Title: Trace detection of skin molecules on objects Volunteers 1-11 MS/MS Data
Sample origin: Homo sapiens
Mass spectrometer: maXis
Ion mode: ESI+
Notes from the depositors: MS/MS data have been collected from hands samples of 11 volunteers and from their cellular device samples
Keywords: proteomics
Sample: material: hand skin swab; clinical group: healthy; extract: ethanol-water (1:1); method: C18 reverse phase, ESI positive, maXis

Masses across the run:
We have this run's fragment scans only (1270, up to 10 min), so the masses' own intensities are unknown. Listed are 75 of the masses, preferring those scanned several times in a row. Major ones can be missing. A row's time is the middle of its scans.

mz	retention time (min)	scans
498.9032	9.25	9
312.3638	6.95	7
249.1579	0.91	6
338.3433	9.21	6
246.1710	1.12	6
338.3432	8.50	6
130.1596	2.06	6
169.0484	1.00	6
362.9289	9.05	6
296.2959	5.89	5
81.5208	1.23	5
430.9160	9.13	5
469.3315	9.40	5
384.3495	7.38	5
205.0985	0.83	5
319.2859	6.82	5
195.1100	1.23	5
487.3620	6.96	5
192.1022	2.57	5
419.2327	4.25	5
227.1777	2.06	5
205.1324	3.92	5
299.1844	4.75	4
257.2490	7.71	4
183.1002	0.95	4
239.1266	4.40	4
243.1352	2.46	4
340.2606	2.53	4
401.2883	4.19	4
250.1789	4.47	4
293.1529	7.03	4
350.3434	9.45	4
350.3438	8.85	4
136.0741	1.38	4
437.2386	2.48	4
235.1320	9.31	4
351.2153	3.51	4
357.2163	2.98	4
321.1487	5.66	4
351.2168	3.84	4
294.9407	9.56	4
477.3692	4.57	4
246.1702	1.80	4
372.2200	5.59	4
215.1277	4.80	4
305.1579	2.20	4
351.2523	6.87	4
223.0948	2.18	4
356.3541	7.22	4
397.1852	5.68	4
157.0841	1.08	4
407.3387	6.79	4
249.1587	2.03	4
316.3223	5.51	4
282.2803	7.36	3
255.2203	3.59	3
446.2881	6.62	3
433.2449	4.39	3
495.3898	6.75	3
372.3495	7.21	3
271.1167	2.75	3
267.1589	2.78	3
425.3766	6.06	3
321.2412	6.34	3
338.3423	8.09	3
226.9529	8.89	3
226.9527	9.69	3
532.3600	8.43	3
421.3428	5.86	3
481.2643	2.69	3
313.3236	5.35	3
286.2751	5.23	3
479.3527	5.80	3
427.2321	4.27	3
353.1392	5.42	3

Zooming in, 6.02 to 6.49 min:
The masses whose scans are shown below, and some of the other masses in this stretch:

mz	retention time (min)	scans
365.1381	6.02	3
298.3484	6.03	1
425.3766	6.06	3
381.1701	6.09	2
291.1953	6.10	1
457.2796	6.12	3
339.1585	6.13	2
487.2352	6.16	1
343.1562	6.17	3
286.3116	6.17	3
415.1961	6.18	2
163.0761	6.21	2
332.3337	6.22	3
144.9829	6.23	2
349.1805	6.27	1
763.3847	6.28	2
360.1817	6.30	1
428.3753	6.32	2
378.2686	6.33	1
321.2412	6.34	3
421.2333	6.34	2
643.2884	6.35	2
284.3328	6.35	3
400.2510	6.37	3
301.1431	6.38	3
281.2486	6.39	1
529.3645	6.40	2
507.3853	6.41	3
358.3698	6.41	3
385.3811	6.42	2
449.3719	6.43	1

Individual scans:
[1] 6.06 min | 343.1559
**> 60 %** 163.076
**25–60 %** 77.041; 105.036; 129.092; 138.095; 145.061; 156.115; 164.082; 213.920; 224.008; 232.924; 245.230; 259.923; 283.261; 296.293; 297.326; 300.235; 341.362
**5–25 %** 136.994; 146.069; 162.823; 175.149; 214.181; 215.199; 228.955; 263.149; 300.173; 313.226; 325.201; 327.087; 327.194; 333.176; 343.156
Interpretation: Best ion formula, uncertain: C20H23O5+. Some main peaks are unassigned, so the spectrum may be mixed.

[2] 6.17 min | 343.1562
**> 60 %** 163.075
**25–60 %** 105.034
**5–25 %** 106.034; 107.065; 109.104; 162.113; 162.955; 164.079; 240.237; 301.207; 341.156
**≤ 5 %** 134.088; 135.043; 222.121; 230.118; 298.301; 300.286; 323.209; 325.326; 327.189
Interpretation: [M+H]+ of C20H22O5; a weak lead is Di(propylene glycol) dibenzoate, CC(COCC(C)OC(=O)c1ccccc1)OC(=O)c1ccccc1 or something close to it. A better scan would help confirm this.
Ranked candidates for C20H22O5 [M+H]+:
- 0.46 Di(propylene glycol) dibenzoate, CC(COCC(C)OC(=O)c1ccccc1)OC(=O)c1ccccc1
- 0.19 2-(2-benzoyloxypropoxy)propyl benzoate, CC(COC(=O)c1ccccc1)OCC(C)OC(=O)c1ccccc1
- 0.07 3-(3-benzoyloxypropoxy)propyl benzoate, O=C(OCCCOCCCOC(=O)c1ccccc1)c1ccccc1
- 0.28 none of these
Assigned peaks:
- 163.075 C10H11O2+
- 135.043 C8H7O2+
- 105.034 C7H5O+

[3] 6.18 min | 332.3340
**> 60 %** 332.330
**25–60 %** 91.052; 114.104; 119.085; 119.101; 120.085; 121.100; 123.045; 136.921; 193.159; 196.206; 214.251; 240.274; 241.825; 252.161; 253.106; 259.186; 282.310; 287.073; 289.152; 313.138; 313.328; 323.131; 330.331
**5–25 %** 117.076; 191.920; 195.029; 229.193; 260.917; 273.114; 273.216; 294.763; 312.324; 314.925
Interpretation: Best ion formula, uncertain: C23H42N+. Some main peaks are unassigned, so the spectrum may be mixed.

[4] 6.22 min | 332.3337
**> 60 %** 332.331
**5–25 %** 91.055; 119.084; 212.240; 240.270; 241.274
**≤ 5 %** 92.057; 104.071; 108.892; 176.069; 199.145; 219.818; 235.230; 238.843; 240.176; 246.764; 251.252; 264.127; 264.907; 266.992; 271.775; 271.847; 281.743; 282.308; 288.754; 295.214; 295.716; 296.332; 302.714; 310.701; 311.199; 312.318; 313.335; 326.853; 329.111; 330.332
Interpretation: [M]+ of C23H42N; a weak lead is Benzyl-dimethyl-tetradecylammonium, CCCCCCCCCCCCCC[N+](C)(C)Cc1ccccc1 or something close to it.

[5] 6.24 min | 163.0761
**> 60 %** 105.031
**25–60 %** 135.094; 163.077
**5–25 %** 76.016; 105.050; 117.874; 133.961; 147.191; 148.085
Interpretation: Best ion formula, uncertain: C10H11O2+. A better scan would help confirm this. Some main peaks are unassigned, so the spectrum may be mixed.

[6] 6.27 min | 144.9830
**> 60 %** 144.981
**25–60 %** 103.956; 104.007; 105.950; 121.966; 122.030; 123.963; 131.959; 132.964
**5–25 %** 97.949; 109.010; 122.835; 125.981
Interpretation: Probably not a sample metabolite as such: iron adduct ion, FeC3H7NO2+. A better scan would help confirm this.

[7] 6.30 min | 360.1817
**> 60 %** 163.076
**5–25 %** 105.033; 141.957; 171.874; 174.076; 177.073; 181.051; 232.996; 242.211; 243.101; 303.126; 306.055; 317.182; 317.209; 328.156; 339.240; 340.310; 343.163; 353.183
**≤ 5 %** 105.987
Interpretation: Ranked ion formulas (unconfirmed): C20H26NO5+, score 0.13.

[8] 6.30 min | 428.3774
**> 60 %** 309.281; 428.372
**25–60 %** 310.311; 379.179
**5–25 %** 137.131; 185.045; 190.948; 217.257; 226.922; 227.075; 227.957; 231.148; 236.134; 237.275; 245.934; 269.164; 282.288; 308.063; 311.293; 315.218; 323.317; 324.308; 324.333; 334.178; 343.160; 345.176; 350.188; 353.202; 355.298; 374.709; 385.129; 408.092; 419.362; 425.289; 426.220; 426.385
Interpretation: Composition C25H50NO4+; not identified further. Some main peaks are unassigned, so the spectrum may be mixed.

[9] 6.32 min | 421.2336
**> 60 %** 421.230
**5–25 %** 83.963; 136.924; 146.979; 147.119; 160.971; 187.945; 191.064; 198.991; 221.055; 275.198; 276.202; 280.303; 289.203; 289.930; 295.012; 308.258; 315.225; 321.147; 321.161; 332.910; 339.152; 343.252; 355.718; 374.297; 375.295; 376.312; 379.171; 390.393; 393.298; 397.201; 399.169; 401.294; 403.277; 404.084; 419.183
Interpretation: Best ion formula, uncertain: C18H39NaO7P+. A better scan would help confirm this.

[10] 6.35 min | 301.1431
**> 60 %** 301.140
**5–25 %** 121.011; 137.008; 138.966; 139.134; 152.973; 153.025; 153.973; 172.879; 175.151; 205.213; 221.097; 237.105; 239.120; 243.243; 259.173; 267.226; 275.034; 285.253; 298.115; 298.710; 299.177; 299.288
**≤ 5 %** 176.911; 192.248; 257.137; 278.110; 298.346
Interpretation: Best ion formula, uncertain: C16H22NaO4+. A better scan would help confirm this.

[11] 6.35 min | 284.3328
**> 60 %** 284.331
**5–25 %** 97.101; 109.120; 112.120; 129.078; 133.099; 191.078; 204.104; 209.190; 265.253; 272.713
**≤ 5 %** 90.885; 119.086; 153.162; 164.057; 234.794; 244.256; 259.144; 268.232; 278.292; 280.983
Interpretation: Unknown.

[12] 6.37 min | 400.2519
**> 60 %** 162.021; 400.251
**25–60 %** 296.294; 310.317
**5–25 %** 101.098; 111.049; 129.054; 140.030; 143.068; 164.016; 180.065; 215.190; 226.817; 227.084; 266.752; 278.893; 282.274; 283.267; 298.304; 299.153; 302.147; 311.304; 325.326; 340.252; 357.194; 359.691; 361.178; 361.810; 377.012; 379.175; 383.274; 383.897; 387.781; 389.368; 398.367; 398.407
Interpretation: C19H39NNaO4S+; most likely C19H39NO4S as [M+Na]+. No structure assigned.

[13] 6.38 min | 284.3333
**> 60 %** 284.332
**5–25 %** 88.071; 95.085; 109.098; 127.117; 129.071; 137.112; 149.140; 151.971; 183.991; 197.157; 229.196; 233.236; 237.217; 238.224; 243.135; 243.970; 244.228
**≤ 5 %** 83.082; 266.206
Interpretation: Not annotated.

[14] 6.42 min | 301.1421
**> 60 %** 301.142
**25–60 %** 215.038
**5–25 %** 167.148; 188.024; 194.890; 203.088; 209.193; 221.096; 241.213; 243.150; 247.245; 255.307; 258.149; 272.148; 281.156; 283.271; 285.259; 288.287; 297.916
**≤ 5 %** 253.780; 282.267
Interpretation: Best ion formula, uncertain: C16H22NaO4+. A better scan would help confirm this. Some main peaks are unassigned, so the spectrum may be mixed.

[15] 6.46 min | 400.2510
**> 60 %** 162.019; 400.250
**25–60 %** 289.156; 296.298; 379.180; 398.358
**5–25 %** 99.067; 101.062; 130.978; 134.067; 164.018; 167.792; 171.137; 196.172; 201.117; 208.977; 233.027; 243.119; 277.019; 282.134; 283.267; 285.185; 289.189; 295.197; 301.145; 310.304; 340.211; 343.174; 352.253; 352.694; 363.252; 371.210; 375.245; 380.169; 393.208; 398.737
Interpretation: Best ion formula, uncertain: C19H39NNaO4S+. A better scan would help confirm this. Some main peaks are unassigned, so the spectrum may be mixed.

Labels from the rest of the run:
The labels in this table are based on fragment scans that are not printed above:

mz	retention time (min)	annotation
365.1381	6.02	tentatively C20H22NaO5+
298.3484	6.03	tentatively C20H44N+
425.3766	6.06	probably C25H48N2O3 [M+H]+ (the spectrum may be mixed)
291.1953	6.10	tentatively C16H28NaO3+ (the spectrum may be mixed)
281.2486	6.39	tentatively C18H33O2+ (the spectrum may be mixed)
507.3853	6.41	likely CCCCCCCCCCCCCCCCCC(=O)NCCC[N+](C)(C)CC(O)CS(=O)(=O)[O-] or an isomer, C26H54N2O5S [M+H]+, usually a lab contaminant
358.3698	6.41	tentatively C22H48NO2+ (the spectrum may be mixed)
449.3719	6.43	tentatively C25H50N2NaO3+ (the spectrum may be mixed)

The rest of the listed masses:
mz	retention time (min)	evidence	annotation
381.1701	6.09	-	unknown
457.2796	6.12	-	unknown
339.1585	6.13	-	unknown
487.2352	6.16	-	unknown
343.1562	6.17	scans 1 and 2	tentatively Di(propylene glycol) dibenzoate or an isomer, C20H22O5 [M+H]+, usually a lab contaminant
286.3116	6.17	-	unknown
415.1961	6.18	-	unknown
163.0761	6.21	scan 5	tentatively C10H11O2+ (the spectrum may be mixed)
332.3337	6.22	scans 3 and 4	tentatively Benzyl-dimethyl-tetradecylammonium or an isomer, C23H42N [M]+, usually a lab contaminant
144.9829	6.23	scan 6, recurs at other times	probably an iron adduct ion (perhaps background, or a peak's tail)
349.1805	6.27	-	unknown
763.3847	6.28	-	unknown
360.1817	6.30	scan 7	unknown
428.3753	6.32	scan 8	probably C25H50NO4+ (the spectrum may be mixed)
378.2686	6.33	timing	probably [M+H]+ of the molecule that gives 400.2510 (C19H39NO4S)
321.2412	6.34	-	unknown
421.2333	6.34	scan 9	tentatively C18H39NaO7P+
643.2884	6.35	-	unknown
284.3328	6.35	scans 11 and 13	unknown
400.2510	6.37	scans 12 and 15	probably C19H39NO4S [M+Na]+
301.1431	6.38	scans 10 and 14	tentatively C16H22NaO4+
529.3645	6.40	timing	probably [M+Na]+ of the molecule that gives 507.3853 (C26H54N2O5S), usually a lab contaminant
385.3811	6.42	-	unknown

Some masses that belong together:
- At 6.37 min, 2 masses probably come from one molecule, C19H39NO4S: 400.2510 [M+Na]+ and 378.2686 [M+H]+.
- At 6.41 min, 2 masses probably come from one molecule, likely CCCCCCCCCCCCCCCCCC(=O)NCCC[N+](C)(C)CC(O)CS(=O)(=O)[O-] or an isomer (C26H54N2O5S), usually a lab contaminant: 507.3853 [M+H]+ and 529.3645 [M+Na]+.